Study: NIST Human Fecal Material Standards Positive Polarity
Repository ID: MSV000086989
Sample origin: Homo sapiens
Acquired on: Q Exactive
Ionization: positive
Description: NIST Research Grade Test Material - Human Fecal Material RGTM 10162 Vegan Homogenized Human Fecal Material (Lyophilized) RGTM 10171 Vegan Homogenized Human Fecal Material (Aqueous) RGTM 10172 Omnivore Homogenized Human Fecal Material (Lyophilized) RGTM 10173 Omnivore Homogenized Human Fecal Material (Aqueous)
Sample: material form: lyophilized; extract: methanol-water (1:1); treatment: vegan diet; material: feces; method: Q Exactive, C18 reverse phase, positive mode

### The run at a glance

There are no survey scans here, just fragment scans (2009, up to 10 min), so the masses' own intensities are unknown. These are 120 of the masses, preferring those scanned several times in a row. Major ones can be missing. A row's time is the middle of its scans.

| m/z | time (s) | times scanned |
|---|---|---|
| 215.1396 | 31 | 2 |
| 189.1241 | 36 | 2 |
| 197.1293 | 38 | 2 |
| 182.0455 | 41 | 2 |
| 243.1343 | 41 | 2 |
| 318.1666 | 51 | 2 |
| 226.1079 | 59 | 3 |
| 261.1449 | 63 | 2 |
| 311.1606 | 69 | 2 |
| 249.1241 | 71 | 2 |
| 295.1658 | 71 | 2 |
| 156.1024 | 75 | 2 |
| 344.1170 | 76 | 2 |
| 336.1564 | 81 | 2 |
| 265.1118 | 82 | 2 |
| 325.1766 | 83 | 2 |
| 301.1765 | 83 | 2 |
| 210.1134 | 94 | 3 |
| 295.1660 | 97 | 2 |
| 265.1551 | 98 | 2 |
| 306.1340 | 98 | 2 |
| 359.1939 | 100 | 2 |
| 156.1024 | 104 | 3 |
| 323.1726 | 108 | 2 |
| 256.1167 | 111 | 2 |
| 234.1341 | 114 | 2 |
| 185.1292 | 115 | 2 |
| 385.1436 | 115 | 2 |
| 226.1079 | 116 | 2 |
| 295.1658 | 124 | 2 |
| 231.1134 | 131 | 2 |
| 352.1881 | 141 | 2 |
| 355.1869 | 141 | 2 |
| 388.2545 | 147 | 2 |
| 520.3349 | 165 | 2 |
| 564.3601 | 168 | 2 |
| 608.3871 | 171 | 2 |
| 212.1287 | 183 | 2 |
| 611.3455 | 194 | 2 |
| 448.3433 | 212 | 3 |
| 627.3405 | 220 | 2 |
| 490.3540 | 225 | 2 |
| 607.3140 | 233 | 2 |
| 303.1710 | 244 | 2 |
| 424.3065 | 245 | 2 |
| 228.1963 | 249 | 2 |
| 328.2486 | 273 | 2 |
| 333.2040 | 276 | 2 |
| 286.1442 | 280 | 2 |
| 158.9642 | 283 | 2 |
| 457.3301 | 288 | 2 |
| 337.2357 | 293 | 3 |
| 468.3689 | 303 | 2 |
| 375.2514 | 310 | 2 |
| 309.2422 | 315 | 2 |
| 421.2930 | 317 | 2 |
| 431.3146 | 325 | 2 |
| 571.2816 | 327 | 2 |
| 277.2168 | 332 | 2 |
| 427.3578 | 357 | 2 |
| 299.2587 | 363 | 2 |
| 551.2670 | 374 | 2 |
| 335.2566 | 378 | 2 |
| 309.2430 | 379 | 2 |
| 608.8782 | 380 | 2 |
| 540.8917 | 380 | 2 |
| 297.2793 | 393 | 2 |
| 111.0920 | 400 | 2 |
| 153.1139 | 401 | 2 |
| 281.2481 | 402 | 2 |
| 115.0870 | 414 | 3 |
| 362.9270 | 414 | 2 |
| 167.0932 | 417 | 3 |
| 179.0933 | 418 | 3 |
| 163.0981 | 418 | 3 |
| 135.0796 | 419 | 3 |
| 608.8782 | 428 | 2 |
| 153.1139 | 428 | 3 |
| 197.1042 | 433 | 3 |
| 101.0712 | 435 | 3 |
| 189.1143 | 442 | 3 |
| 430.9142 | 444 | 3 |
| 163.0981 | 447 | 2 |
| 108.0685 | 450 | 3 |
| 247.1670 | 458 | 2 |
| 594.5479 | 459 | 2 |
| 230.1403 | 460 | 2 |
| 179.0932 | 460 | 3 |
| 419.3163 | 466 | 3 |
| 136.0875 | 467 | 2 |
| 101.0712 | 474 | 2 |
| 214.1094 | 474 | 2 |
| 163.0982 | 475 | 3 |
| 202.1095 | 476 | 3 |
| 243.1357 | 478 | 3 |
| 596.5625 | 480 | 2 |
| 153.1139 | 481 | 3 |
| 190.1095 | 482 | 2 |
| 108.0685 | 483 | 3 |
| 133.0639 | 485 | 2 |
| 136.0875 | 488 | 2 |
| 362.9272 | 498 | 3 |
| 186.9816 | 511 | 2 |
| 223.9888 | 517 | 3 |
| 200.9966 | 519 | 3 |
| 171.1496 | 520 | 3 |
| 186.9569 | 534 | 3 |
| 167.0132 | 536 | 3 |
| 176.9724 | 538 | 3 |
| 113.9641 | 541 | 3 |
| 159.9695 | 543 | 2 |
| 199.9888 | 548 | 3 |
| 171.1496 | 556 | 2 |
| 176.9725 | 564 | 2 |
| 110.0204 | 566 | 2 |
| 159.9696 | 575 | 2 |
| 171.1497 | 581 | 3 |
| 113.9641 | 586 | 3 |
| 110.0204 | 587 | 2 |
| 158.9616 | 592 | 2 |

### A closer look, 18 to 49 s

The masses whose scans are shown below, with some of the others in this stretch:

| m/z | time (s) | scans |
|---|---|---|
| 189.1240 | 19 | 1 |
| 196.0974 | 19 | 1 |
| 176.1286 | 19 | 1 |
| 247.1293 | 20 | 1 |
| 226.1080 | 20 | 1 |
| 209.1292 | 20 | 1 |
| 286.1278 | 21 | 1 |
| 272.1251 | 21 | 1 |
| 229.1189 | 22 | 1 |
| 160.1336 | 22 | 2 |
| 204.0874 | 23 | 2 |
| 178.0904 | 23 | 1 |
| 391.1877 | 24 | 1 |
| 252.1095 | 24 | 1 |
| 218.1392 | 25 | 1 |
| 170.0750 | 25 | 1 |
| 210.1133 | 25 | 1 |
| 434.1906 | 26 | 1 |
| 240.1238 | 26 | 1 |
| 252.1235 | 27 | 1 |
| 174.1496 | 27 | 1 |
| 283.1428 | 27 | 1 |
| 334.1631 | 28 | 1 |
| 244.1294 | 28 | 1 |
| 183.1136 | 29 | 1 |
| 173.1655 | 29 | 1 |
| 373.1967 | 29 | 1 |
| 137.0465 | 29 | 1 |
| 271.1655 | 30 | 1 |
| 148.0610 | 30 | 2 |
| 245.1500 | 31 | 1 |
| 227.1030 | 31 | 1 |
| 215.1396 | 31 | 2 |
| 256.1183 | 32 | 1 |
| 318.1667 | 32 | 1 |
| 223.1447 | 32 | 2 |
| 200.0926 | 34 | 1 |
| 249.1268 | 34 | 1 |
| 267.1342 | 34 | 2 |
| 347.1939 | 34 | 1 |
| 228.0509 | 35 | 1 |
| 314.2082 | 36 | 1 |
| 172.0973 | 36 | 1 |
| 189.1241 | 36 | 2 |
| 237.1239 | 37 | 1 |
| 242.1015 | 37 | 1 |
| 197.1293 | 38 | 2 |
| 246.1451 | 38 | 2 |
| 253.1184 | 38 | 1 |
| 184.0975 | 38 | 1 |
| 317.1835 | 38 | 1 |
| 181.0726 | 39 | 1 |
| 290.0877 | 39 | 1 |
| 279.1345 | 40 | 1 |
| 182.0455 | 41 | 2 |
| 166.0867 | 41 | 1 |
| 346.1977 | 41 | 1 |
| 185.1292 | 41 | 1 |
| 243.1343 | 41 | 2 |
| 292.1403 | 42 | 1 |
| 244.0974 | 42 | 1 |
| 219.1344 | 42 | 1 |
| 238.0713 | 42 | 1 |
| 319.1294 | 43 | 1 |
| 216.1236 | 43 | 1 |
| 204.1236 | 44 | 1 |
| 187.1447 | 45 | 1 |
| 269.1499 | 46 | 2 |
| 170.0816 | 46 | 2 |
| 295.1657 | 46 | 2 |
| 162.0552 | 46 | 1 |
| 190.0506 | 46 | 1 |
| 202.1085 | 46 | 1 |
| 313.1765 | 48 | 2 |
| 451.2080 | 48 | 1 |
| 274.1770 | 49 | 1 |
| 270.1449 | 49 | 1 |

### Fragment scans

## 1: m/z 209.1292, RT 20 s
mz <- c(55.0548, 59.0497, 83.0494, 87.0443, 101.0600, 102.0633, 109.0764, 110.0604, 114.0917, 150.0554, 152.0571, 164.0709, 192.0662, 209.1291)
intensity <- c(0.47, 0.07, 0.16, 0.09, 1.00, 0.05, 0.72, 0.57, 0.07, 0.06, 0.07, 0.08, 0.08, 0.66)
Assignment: Ion formula probably C11H17N2O2+.
Assigned peaks: 55.0548: C4H7+ (C7H10N2O2 lost); 59.0497: C3H7O+ (C8H10N2O lost); 83.0494: C5H7O+ (C6H10N2O lost); 87.0443: C4H7O2+ (C7H10N2 lost); 101.0600: C5H9O2+ (C6H8N2 lost); 109.0764: C6H9N2+ (C5H8O2 lost); 110.0604: C6H8NO+ (C5H9NO lost); 114.0917: C6H12NO+ (C5H5NO lost); 150.0554: C8H8NO2+ (C3H9N lost); 164.0709: C9H10NO2+ (C2H7N lost); 209.1291: precursor

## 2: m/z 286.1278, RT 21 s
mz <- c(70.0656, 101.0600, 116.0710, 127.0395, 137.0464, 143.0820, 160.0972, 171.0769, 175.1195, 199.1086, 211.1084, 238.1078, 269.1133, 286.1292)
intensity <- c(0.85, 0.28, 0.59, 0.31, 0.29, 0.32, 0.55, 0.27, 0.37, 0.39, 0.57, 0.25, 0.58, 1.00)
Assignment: Small ions: 160.0972 C7H14NO3+, 143.0820 C6H11N2O2+, 137.0464 C5H5N4O+, 127.0395 C6H7O3+, 116.0710 C5H10NO2+, 101.0600 C5H9O2+, 70.0656 C4H8N+.

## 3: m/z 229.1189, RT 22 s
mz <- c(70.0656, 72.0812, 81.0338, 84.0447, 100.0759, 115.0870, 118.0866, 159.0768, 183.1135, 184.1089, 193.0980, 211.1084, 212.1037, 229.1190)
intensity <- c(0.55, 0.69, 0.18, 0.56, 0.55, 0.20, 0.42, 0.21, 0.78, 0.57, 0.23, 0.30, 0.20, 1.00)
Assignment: C10H17N2O4+; most likely C10H16N2O4 as [M+H]+. No structure assigned. Class: Carboxylic acids and derivatives.
Assigned peaks: 70.0656: C4H8N+ (C6H9NO4 lost); 72.0812: C4H10N+ (C6H7NO4 lost); 81.0338: C5H5O+ (C5H12N2O3 lost); 84.0447: C4H6NO+ (C6H11NO3 lost); 100.0759: C5H10NO+ (C5H7NO3 lost); 115.0870: C5H11N2O+ (C5H6O3 lost); 118.0866: C5H12NO2+ (C5H5NO2 lost); 159.0768: C6H11N2O3+ (C4H6O lost); 183.1135: C9H15N2O2+ (CH2O2 lost); 193.0980: C10H13N2O2+ (2 H2O lost); 211.1084: C10H15N2O3+ (H2O lost); 229.1190: precursor

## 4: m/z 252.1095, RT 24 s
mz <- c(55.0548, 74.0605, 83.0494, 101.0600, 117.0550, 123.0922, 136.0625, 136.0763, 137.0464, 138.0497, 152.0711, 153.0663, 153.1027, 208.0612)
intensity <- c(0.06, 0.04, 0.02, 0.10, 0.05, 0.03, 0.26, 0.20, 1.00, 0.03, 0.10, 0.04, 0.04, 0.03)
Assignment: [M+H]+ of C10H13N5O3; best candidate, uncertain: Deoxyadenosine, Nc1ncnc2c1ncn2C1CC(O)C(CO)O1. Class: Purine nucleosides.
Structure candidates for C10H13N5O3 [M+H]+, most likely first: Deoxyadenosine, Nc1ncnc2c1ncn2C1CC(O)C(CO)O1 54%; cordycepin, Nc1ncnc2c1ncn2C1OC(CO)CC1O 3%; none of these 43%
Assigned peaks: 55.0548: C4H7+ (C6H7N5O3 lost); 74.0605: C3H8NO+ (C7H6N4O2 lost); 101.0600: C5H9O2+ (C5H5N5O lost); 117.0550: C5H9O3+ (C5H5N5 lost); 136.0625: C5H6N5+ (C5H8O3 lost); 136.0763: C8H10NO+ (C2H4N4O2 lost); 137.0464: C5H5N4O+ (C5H9NO2 lost); 152.0711: C8H10NO2+ (C2H4N4O lost); 153.1027: C8H13N2O+ (C2HN3O2 lost)

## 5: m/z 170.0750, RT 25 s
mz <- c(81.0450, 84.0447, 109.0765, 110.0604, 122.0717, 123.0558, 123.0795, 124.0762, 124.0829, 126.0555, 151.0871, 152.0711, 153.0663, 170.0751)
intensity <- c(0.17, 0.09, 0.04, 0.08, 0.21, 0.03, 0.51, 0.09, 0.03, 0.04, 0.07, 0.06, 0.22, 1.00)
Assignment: Likely 2-methyl-5-(methylsulfanylmethyl)pyrimidin-4-amine, CSCc1cnc(C)nc1N (C7H11N3S, [M+H]+).
Structure candidates for C7H11N3S [M+H]+, most likely first: 2-methyl-5-(methylsulfanylmethyl)pyrimidin-4-amine, CSCc1cnc(C)nc1N 73%; none of these 27%
Assigned peaks: 81.0450: C4H5N2+ (C3H7NS lost); 109.0765: C6H9N2+ (CH3NS lost); 122.0717: C6H8N3+ (CH4S lost); 123.0795: C6H9N3+•; 170.0751: precursor

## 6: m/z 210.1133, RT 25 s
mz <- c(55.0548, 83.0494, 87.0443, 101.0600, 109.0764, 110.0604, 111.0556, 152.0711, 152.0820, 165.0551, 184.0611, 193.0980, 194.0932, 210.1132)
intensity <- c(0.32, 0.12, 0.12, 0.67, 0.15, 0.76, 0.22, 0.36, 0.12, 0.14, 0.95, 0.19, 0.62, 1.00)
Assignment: Ion formula probably C11H16NO3+.
Assigned peaks: 55.0548: C4H7+ (C7H9NO3 lost); 83.0494: C5H7O+ (C6H9NO2 lost); 87.0443: C4H7O2+ (C7H9NO lost); 101.0600: C5H9O2+ (C6H7NO lost); 110.0604: C6H8NO+ (C5H8O2 lost); 152.0711: C8H10NO2+ (C3H6O lost); 165.0551: C9H9O3+ (C2H7N lost); 210.1132: precursor

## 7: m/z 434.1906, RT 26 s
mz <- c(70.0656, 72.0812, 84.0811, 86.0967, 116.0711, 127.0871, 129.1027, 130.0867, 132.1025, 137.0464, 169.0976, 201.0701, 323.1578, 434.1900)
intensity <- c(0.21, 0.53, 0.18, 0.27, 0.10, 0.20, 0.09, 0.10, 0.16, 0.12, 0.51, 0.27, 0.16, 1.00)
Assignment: C17H32N5O4S2+; most likely C17H31N5O4S2 as [M+H]+. No structure assigned. This scan alone may not settle the call.
Assigned peaks: 70.0656: C4H8N+; 72.0812: C4H10N+; 84.0811: C5H10N+; 86.0967: C5H12N+; 116.0711: C5H10NO2+; 127.0871: C6H11N2O+; 129.1027: C6H13N2O+; 130.0867: C6H12NO2+; 132.1025: C6H14NO2+; 169.0976: C8H13N2O2+; 323.1578: C12H27N4O2S2+ (C5H5NO2 lost); 434.1900: precursor

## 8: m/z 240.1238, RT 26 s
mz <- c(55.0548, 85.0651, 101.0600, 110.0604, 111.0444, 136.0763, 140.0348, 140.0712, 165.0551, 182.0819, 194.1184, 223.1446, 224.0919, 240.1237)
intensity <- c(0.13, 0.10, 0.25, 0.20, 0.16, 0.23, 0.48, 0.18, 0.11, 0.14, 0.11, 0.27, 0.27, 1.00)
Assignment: C12H18NO4+; most likely C12H17NO4 as [M+H]+. No structure assigned.
Assigned peaks: 55.0548: C4H7+ (C8H11NO4 lost); 85.0651: C5H9O+ (C7H9NO3 lost); 101.0600: C5H9O2+ (C7H9NO2 lost); 110.0604: C6H8NO+ (C6H10O3 lost); 111.0444: C6H7O2+ (C6H11NO2 lost); 136.0763: C8H10NO+ (C4H8O3 lost); 140.0348: C6H6NO3+ (C6H12O lost); 140.0712: C7H10NO2+ (C5H8O2 lost); 165.0551: C9H9O3+ (C3H9NO lost); 182.0819: C9H12NO3+ (C3H6O lost); 194.1184: C11H16NO2+ (CH2O2 lost); 224.0919: C11H14NO4+ (CH4 lost); 240.1237: precursor

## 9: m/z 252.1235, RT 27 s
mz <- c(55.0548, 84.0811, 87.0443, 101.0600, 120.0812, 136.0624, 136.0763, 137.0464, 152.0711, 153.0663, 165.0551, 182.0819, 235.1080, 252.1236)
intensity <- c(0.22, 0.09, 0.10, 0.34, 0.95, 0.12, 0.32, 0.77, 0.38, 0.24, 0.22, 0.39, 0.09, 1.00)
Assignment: C13H18NO4+; most likely C13H17NO4 as [M+H]+. No structure assigned.
Assigned peaks: 55.0548: C4H7+ (C9H11NO4 lost); 84.0811: C5H10N+ (C8H8O4 lost); 87.0443: C4H7O2+ (C9H11NO2 lost); 101.0600: C5H9O2+ (C8H9NO2 lost); 120.0812: C8H10N+ (C5H8O4 lost); 136.0763: C8H10NO+ (C5H8O3 lost); 152.0711: C8H10NO2+ (C5H8O2 lost); 165.0551: C9H9O3+ (C4H9NO lost); 182.0819: C9H12NO3+ (C4H6O lost); 252.1236: precursor

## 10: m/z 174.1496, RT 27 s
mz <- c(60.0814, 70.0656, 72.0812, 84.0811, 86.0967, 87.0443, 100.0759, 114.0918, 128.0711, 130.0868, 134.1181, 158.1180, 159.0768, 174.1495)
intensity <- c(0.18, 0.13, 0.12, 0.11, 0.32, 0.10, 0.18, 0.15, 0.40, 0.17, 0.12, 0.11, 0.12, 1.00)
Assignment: Ion formula probably C9H20NO2+.
Assigned peaks: 60.0814: C3H10N+ (C6H10O2 lost); 70.0656: C4H8N+ (C5H12O2 lost); 72.0812: C4H10N+ (C5H10O2 lost); 84.0811: C5H10N+ (C4H10O2 lost); 86.0967: C5H12N+ (C4H8O2 lost); 87.0443: C4H7O2+ (C5H13N lost); 100.0759: C5H10NO+ (C4H10O lost); 114.0918: C6H12NO+ (C3H8O lost); 130.0868: C6H12NO2+ (C3H8 lost); 134.1181: C6H16NO2+ (C3H4 lost); 158.1180: C8H16NO2+ (CH4 lost); 174.1495: precursor

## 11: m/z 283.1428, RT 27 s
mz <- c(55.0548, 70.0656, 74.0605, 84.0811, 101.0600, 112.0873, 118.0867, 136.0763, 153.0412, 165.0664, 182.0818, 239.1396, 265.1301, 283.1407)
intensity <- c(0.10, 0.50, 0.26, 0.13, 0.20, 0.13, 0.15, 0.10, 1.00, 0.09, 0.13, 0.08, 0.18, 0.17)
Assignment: C12H19N4O4+; most likely C12H18N4O4 as [M+H]+. No structure assigned.
Assigned peaks: 55.0548: C4H7+; 70.0656: C4H8N+; 74.0605: C3H8NO+; 84.0811: C5H10N+ (C7H9N3O4 lost); 101.0600: C5H9O2+ (C7H10N4O2 lost); 112.0873: C5H10N3+ (C7H9NO4 lost); 118.0867: C5H12NO2+ (C7H7N3O2 lost); 136.0763: C8H10NO+ (C4H9N3O3 lost); 153.0412: C5H5N4O2+ (C7H14O2 lost); 165.0664: C8H9N2O2+ (C4H10N2O2 lost); 182.0818: C9H12NO3+ (C3H7N3O lost); 265.1301: C12H17N4O3+ (H2O lost); 283.1407: precursor

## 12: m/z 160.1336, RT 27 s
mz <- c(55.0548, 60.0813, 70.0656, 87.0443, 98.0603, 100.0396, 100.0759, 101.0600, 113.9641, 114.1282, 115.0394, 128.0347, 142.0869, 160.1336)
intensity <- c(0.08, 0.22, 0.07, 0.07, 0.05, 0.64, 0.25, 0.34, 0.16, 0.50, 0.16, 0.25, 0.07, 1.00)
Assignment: Ion formula C8H18NO2+; adduct and structure open.
Assigned peaks: 55.0548: C4H7+ (C4H11NO2 lost); 60.0813: C3H10N+ (C5H8O2 lost); 70.0656: C4H8N+ (C4H10O2 lost); 87.0443: C4H7O2+ (C4H11N lost); 98.0603: C5H8NO+; 100.0759: C5H10NO+ (C3H8O lost); 101.0600: C5H9O2+ (C3H9N lost); 114.1282: C7H16N+ (CH2O2 lost); 160.1336: precursor

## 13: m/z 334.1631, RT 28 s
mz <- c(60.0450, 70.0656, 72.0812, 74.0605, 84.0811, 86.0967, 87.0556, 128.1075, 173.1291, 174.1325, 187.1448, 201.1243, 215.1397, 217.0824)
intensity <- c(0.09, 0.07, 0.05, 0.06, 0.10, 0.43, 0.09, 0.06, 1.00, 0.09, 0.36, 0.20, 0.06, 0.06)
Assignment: C13H24N3O7+; most likely C13H23N3O7 as [M+H]+. No structure assigned. Class: Polypeptides.
Structure candidates for C13H23N3O7 [M+H]+, most likely first: Ser-Leu-Asp, CC(C)CC(NC(=O)C(N)CO)C(=O)NC(CC(=O)O)C(=O)O 11%; Ser-Ile-Asp, CCC(C)C(NC(=O)C(N)CO)C(=O)NC(CC(=O)O)C(=O)O 3%; none of these 86%
Assigned peaks: 60.0450: C2H6NO+; 70.0656: C4H8N+; 72.0812: C4H10N+; 74.0605: C3H8NO+; 84.0811: C5H10N+; 86.0967: C5H12N+; 87.0556: C3H7N2O+; 128.1075: C7H14NO+; 173.1291: C8H17N2O2+ (C5H7NO5 lost); 187.1448: C9H19N2O2+ (C4H5NO5 lost); 201.1243: C9H17N2O3+ (C4H7NO4 lost); 215.1397: C10H19N2O3+ (C3H5NO4 lost); 217.0824: C8H13N2O5+ (C5H11NO2 lost)

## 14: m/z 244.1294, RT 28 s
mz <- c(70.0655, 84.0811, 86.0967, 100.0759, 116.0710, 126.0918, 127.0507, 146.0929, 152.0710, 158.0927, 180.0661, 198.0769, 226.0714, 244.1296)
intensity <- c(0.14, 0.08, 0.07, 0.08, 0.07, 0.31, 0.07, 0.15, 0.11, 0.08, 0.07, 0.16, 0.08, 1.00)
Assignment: C10H18N3O4+; most likely C10H17N3O4 as [M+H]+. No structure assigned.
Assigned peaks: 70.0655: C4H8N+ (C6H10N2O4 lost); 84.0811: C5H10N+ (C5H8N2O4 lost); 86.0967: C5H12N+ (C5H6N2O4 lost); 100.0759: C5H10NO+ (C5H8N2O3 lost); 116.0710: C5H10NO2+ (C5H8N2O2 lost); 126.0918: C7H12NO+ (C3H6N2O3 lost); 127.0507: C5H7N2O2+ (C5H11NO2 lost); 146.0929: C5H12N3O2+ (C5H6O2 lost); 152.0710: C8H10NO2+ (C2H8N2O2 lost); 158.0927: C6H12N3O2+ (C4H6O2 lost); 180.0661: C9H10NO3+; 198.0769: C9H12NO4+ (CH6N2 lost); 244.1296: precursor

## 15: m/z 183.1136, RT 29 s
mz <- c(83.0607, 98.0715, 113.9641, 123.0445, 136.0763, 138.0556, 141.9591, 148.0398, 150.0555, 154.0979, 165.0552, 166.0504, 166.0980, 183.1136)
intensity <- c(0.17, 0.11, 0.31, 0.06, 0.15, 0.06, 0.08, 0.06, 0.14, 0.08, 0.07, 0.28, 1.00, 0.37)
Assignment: Ion formula probably C9H15N2O2+. The call may need more than this one scan. Much of the strong signal is not assigned to this ion.

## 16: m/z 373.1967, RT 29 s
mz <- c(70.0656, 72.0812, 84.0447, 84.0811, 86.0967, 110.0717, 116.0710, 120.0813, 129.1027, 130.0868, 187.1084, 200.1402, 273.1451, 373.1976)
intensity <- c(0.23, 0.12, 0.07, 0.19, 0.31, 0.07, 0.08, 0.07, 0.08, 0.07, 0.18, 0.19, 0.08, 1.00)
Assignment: Small ions: 130.0868 C6H12NO2+, 129.1027 C6H13N2O+, 120.0813 C8H10N+, 116.0710 C5H10NO2+, 110.0717 C5H8N3+, 86.0967 C5H12N+, 84.0811 C5H10N+, 84.0447 C4H6NO+, 72.0812 C4H10N+, 70.0656 C4H8N+.

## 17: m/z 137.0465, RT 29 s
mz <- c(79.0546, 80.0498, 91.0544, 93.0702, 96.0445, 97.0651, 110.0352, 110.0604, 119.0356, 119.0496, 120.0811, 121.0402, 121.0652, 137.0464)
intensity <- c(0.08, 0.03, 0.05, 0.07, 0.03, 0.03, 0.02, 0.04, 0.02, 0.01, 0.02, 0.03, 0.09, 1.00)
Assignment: Ion formula probably C5H5N4O+. This scan alone may not settle the call.

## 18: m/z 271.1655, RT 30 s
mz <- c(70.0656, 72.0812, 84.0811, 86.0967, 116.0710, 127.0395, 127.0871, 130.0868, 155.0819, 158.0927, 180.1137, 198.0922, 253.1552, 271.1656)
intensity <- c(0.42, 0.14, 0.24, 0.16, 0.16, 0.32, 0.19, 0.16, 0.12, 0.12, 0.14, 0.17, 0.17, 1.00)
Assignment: Ion formula probably C13H23N2O4+. This ion alone may not settle the call.
Assigned peaks: 70.0656: C4H8N+; 72.0812: C4H10N+ (C9H13NO4 lost); 84.0811: C5H10N+ (C8H13NO4 lost); 86.0967: C5H12N+ (C8H11NO4 lost); 116.0710: C5H10NO2+ (C8H13NO2 lost); 127.0395: C6H7O3+ (C7H16N2O lost); 127.0871: C6H11N2O+ (C7H12O3 lost); 130.0868: C6H12NO2+ (C7H11NO2 lost); 155.0819: C7H11N2O2+ (C6H12O2 lost); 253.1552: C13H21N2O3+ (H2O lost); 271.1656: precursor

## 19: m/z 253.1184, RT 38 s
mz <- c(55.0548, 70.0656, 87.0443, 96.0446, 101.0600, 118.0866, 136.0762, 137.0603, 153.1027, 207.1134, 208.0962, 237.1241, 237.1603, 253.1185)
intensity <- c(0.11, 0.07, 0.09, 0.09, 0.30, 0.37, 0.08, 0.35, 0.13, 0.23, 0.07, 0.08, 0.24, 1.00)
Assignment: Ion formula C12H17N2O4+; adduct and structure open.
Assigned peaks: 55.0548: C4H7+ (C8H10N2O4 lost); 70.0656: C4H8N+ (C8H9NO4 lost); 87.0443: C4H7O2+ (C8H10N2O2 lost); 96.0446: C5H6NO+ (C7H11NO3 lost); 101.0600: C5H9O2+ (C7H8N2O2 lost); 118.0866: C5H12NO2+ (C7H5NO2 lost); 136.0762: C8H10NO+ (C4H7NO3 lost); 137.0603: C8H9O2+ (C4H8N2O2 lost); 153.1027: C8H13N2O+ (C4H4O3 lost); 207.1134: C11H15N2O2+ (CH2O2 lost); 253.1185: precursor

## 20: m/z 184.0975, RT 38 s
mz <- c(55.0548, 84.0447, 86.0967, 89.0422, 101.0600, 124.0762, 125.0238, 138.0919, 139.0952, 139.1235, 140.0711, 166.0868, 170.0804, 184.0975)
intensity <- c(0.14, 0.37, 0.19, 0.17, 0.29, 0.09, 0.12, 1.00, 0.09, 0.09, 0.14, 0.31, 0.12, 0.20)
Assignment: Ion formula C9H14NO3+; adduct and structure open.
Assigned peaks: 55.0548: C4H7+ (C5H7NO3 lost); 84.0447: C4H6NO+ (C5H8O2 lost); 86.0967: C5H12N+ (C4H2O3 lost); 101.0600: C5H9O2+ (C4H5NO lost); 124.0762: C7H10NO+ (C2H4O2 lost); 125.0238: C6H5O3+ (C3H9N lost); 138.0919: C8H12NO+ (CH2O2 lost); 140.0711: C7H10NO2+ (C2H4O lost); 166.0868: C9H12NO2+ (H2O lost); 184.0975: precursor

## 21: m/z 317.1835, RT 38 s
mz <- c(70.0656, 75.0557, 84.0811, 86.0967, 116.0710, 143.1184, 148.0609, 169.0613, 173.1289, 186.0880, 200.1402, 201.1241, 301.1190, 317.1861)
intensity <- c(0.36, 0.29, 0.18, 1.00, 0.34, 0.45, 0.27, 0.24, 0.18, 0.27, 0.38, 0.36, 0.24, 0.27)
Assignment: C13H25N4O5+; most likely C13H24N4O5 as [M+H]+. No structure assigned.
Assigned peaks: 70.0656: C4H8N+; 75.0557: C2H7N2O+; 84.0811: C5H10N+; 86.0967: C5H12N+; 116.0710: C5H10NO2+; 143.1184: C7H15N2O+ (C6H10N2O4 lost); 148.0609: C5H10NO4+ (C8H15N3O lost); 169.0613: C7H9N2O3+ (C6H16N2O2 lost); 173.1289: C8H17N2O2+ (C5H8N2O3 lost); 186.0880: C7H12N3O3+ (C6H13NO2 lost); 200.1402: C9H18N3O2+ (C4H7NO3 lost); 201.1241: C9H17N2O3+ (C4H8N2O2 lost); 317.1861: precursor

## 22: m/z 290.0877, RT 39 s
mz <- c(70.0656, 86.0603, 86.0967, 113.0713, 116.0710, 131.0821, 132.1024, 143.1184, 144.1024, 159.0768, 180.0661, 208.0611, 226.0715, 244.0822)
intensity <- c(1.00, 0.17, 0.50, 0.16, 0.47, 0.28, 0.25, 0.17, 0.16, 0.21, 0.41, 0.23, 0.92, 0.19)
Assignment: C11H16NO8+; most likely C11H15NO8 as [M+H]+. No structure assigned. Class: Carboxylic acids and derivatives.
Assigned peaks: 70.0656: C4H8N+; 86.0603: C4H8NO+; 86.0967: C5H12N+; 116.0710: C5H10NO2+ (C6H6O6 lost); 144.1024: C7H14NO2+ (C4H2O6 lost); 180.0661: C9H10NO3+ (C2H6O5 lost); 208.0611: C10H10NO4+; 226.0715: C10H12NO5+ (CH2O2 + H2O lost); 244.0822: C10H14NO6+ (CH2O2 lost)

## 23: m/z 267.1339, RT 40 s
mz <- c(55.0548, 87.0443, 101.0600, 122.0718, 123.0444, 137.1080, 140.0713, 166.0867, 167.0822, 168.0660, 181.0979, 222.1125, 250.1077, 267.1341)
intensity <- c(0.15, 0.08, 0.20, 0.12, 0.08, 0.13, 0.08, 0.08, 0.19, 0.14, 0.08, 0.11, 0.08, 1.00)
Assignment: Ion formula probably C13H19N2O4+.
Assigned peaks: 55.0548: C4H7+; 87.0443: C4H7O2+ (C9H12N2O2 lost); 101.0600: C5H9O2+ (C8H10N2O2 lost); 123.0444: C7H7O2+ (C6H12N2O2 lost); 137.1080: C8H13N2+ (C5H6O4 lost); 140.0713: C7H10NO2+ (C6H9NO2 lost); 166.0867: C9H12NO2+ (C4H7NO2 lost); 167.0822: C8H11N2O2+ (C5H8O2 lost); 168.0660: C8H10NO3+ (C5H9NO lost); 181.0979: C9H13N2O2+ (C4H6O2 lost); 222.1125: C12H16NO3+ (CH3NO lost); 250.1077: C13H16NO4+ (NH3 lost); 267.1341: precursor

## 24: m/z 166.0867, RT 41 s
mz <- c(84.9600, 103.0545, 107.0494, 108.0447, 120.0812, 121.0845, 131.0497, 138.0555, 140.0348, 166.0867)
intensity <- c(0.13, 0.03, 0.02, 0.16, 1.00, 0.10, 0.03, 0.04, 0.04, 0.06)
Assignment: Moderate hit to Phenylalanine, c1ccccc1CC(N)C(=O)O; C9H11NO2 as [M+H]+. The formula is firmer than the structure. Compound class: Organic acids and derivatives / Carboxylic acids and derivatives.
Assigned peaks: 103.0545: C8H7+ (CH5NO2 lost); 107.0494: C7H7O+ (C2H5NO lost); 120.0812: C8H10N+ (CH2O2 lost); 131.0497: C9H7O+ (H2O + NH3 lost); 166.0867: precursor

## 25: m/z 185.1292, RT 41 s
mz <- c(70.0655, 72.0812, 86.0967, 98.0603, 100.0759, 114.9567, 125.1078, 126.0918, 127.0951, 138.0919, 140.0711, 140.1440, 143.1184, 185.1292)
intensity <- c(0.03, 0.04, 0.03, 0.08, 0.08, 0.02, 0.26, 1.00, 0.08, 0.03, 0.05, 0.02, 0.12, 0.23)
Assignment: Ion formula C9H17N2O2+; adduct and structure open.
Assigned peaks: 98.0603: C5H8NO+ (C4H9NO lost); 100.0759: C5H10NO+ (C4H7NO lost); 125.1078: C7H13N2+ (C2H4O2 lost); 126.0918: C7H12NO+ (C2H5NO lost); 140.0711: C7H10NO2+ (C2H7N lost); 143.1184: C7H15N2O+ (C2H2O lost); 185.1292: precursor

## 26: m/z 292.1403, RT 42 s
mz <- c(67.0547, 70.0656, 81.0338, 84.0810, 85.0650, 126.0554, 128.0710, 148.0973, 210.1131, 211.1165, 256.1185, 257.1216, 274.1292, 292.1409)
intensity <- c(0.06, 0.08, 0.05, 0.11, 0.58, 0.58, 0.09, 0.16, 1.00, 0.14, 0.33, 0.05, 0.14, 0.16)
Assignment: C12H22NO7+; most likely C12H21NO7 as [M+H]+. No structure assigned.
Assigned peaks: 67.0547: C5H7+; 70.0656: C4H8N+; 81.0338: C5H5O+; 84.0810: C5H10N+; 85.0650: C5H9O+; 126.0554: C6H8NO2+ (C6H14O5 lost); 128.0710: C6H10NO2+ (C6H12O5 lost); 148.0973: C6H14NO3+ (C6H8O4 lost); 210.1131: C11H16NO3+; 256.1185: C12H18NO5+ (2 H2O lost); 274.1292: C12H20NO6+ (H2O lost); 292.1409: precursor

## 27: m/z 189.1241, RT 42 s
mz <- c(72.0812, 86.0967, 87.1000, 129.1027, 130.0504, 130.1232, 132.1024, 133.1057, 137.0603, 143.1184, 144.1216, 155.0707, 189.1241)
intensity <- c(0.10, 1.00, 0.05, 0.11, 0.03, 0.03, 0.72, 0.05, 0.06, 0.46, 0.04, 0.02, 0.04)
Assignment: C8H17N2O3+; most likely C8H16N2O3 as [M+H]+. No structure assigned. Class: Carboxylic acids and derivatives.
Structure candidates for C8H16N2O3 [M+H]+, most likely first: Gly-Ile, CCC(C)C(NC(=O)CN)C(=O)O 14%; Gly-Leu, CC(C)CC(NC(=O)CN)C(=O)O 7%; none of these 79%
Assigned peaks: 72.0812: C4H10N+ (C4H7NO3 lost); 86.0967: C5H12N+ (C3H5NO3 lost); 129.1027: C6H13N2O+ (C2H4O2 lost); 132.1024: C6H14NO2+ (C2H3NO lost); 143.1184: C7H15N2O+ (CH2O2 lost); 189.1241: precursor

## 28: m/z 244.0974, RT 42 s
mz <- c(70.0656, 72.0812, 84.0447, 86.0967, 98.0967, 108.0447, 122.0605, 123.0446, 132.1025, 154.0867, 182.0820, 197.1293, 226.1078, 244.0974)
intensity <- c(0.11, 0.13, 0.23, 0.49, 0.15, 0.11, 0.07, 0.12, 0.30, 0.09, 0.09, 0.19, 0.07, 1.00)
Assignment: Ion formula probably C9H17NNaO5+. What was isolated is the M+2 isotope of that ion.

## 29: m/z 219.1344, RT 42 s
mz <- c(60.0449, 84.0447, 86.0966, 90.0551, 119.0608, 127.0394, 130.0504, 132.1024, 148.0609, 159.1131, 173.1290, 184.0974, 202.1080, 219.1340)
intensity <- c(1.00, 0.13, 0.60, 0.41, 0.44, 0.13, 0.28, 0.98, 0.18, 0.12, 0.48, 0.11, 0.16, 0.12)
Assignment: C9H19N2O4+; most likely C9H18N2O4 as [M+H]+. No structure assigned. Class: Carboxylic acids and derivatives.
Assigned peaks: 60.0449: C2H6NO+ (C7H13NO3 lost); 84.0447: C4H6NO+ (C5H13NO3 lost); 86.0966: C5H12N+ (C4H7NO4 lost); 90.0551: C3H8NO2+ (C6H11NO2 lost); 119.0608: C7H7N2+; 127.0394: C6H7O3+; 130.0504: C5H8NO3+ (C4H11NO lost); 132.1024: C6H14NO2+ (C3H5NO2 lost); 148.0609: C5H10NO4+ (C4H9N lost); 159.1131: C7H15N2O2+ (C2H4O2 lost); 173.1290: C8H17N2O2+ (CH2O2 lost); 184.0974: C9H14NO3+ (H2O + NH3 lost); 202.1080: C9H16NO4+ (NH3 lost); 219.1340: precursor

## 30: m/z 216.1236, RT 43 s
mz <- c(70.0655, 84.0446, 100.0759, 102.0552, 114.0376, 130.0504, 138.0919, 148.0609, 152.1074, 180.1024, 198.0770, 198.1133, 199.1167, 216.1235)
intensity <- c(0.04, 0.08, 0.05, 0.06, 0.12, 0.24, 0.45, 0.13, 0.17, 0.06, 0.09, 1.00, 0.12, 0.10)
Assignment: C10H18NO4+; most likely C10H17NO4 as [M+H]+. No structure assigned.
Structure candidates for C10H17NO4 [M+H]+, most likely first: 2-(cyclopentylamino)pentanedioic acid, O=C(O)CCC(NC1CCCC1)C(=O)O 20%; none of these 80%
Assigned peaks: 70.0655: C4H8N+ (C6H10O4 lost); 84.0446: C4H6NO+ (C6H12O3 lost); 100.0759: C5H10NO+ (C5H8O3 lost); 102.0552: C4H8NO2+ (C6H10O2 lost); 130.0504: C5H8NO3+ (C5H10O lost); 138.0919: C8H12NO+ (C2H6O3 lost); 148.0609: C5H10NO4+ (C5H8 lost); 152.1074: C9H14NO+ (CH2O2 + H2O lost); 180.1024: C10H14NO2+ (2 H2O lost); 198.1133: C10H16NO3+ (H2O lost); 216.1235: precursor

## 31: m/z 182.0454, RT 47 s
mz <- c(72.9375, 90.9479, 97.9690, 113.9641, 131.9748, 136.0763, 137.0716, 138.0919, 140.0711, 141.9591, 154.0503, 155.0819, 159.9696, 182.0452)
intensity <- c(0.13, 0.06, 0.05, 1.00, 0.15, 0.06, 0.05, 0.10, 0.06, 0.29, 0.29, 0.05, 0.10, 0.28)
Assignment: Ion formula probably C8H8NO4+. Much of the strong signal is not assigned to this ion.

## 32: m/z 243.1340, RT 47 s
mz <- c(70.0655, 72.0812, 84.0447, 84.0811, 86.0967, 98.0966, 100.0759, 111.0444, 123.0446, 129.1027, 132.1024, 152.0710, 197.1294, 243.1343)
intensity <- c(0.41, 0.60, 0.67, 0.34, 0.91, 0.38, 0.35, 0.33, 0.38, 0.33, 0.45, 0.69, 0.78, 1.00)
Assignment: Ion formula probably C11H19N2O4+.
Assigned peaks: 70.0655: C4H8N+ (C7H11NO4 lost); 72.0812: C4H10N+ (C7H9NO4 lost); 84.0447: C4H6NO+ (C7H13NO3 lost); 84.0811: C5H10N+ (C6H9NO4 lost); 86.0967: C5H12N+ (C6H7NO4 lost); 98.0966: C6H12N+ (C5H7NO4 lost); 100.0759: C5H10NO+ (C6H9NO3 lost); 111.0444: C6H7O2+ (C5H12N2O2 lost); 123.0446: C7H7O2+ (C4H12N2O2 lost); 129.1027: C6H13N2O+ (C5H6O3 lost); 132.1024: C6H14NO2+ (C5H5NO2 lost); 152.0710: C8H10NO2+ (C3H9NO2 lost); 197.1294: C10H17N2O2+ (CH2O2 lost); 243.1343: precursor

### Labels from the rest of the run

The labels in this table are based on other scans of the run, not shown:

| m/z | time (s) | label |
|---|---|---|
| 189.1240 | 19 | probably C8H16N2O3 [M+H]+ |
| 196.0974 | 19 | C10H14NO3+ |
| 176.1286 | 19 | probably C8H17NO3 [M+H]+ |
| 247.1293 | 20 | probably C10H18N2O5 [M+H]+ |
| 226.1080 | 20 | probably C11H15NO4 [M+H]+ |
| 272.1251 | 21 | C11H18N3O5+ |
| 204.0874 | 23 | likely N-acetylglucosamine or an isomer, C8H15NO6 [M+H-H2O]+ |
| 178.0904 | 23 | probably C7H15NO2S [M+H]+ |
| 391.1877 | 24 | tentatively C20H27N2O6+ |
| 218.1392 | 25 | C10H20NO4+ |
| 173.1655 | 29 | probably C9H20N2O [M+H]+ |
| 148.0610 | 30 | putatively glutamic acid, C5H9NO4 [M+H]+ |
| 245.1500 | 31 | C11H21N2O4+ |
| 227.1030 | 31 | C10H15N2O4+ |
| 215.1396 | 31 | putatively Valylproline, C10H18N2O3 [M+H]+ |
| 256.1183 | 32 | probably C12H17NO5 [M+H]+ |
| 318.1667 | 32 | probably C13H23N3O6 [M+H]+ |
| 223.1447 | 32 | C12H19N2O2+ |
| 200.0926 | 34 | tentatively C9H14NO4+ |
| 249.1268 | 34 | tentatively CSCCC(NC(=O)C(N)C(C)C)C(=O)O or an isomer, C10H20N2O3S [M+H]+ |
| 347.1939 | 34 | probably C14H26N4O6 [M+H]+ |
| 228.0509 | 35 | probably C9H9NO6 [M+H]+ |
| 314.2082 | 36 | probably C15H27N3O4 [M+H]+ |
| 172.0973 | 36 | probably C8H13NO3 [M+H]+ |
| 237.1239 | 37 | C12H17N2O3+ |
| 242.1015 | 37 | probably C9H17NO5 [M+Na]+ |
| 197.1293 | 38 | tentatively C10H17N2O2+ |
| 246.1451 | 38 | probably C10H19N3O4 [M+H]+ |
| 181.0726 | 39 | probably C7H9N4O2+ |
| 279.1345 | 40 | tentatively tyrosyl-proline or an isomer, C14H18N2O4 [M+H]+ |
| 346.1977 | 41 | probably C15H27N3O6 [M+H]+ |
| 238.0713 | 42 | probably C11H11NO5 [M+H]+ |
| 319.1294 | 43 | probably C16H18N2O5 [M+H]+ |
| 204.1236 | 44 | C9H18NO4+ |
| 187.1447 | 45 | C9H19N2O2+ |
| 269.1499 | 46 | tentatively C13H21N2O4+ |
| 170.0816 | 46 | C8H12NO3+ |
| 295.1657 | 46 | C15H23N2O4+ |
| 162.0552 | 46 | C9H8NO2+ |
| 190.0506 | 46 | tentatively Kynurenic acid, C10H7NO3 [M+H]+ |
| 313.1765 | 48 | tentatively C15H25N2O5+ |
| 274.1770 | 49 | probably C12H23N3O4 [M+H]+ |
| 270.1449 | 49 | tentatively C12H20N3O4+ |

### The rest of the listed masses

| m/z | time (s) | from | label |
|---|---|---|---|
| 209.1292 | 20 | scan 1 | tentatively C11H17N2O2+ |
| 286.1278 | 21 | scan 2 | unknown |
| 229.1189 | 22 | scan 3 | probably C10H16N2O4 [M+H]+ |
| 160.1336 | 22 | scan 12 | C8H18NO2+ |
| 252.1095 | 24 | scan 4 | tentatively Deoxyadenosine, C10H13N5O3 [M+H]+ |
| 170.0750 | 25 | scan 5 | likely 2-methyl-5-(methylsulfanylmethyl)pyrimidin-4-amine, C7H11N3S [M+H]+ |
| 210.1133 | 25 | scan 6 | tentatively C11H16NO3+ |
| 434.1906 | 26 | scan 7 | probably C17H31N5O4S2 [M+H]+ |
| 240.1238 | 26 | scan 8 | probably C12H17NO4 [M+H]+ |
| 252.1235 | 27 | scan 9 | probably C13H17NO4 [M+H]+ |
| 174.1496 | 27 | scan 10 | tentatively C9H20NO2+ |
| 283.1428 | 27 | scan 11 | probably C12H18N4O4 [M+H]+ |
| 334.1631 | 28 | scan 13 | probably C13H23N3O7 [M+H]+ |
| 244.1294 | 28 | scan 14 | probably C10H17N3O4 [M+H]+ |
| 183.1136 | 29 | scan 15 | tentatively C9H15N2O2+ (the spectrum may be mixed) |
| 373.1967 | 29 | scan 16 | unknown |
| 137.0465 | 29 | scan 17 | tentatively C5H5N4O+ |
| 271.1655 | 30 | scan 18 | tentatively C13H23N2O4+ |
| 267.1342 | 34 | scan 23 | tentatively C13H19N2O4+ |
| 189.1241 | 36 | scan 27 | probably C8H16N2O3 [M+H]+ |
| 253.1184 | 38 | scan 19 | C12H17N2O4+ |
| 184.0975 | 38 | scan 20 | C9H14NO3+ |
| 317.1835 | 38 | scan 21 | probably C13H24N4O5 [M+H]+ |
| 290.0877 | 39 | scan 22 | probably C11H15NO8 [M+H]+ |
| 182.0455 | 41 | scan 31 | tentatively C8H8NO4+ (the spectrum may be mixed) |
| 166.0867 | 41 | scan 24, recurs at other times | tentatively Phenylalanine or an isomer, C9H11NO2 [M+H]+ (perhaps background, or a peak's tail) |
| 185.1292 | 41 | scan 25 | C9H17N2O2+ |
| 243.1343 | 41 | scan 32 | tentatively C11H19N2O4+ |
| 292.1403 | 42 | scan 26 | probably C12H21NO7 [M+H]+ |
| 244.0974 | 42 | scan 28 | perhaps an isotope peak of C9H17NNaO5+ |
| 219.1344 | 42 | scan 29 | probably C9H18N2O4 [M+H]+ |
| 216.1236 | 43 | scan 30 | probably C10H17NO4 [M+H]+ |
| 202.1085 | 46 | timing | probably [M+H-NH3]+ of the molecule that gives 219.1344 (C9H18N2O4) |
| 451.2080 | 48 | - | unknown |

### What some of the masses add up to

- At 42 s, 2 masses probably come from one molecule, C9H18N2O4: 219.1344 [M+H]+ and 202.1085 [M+H-NH3]+.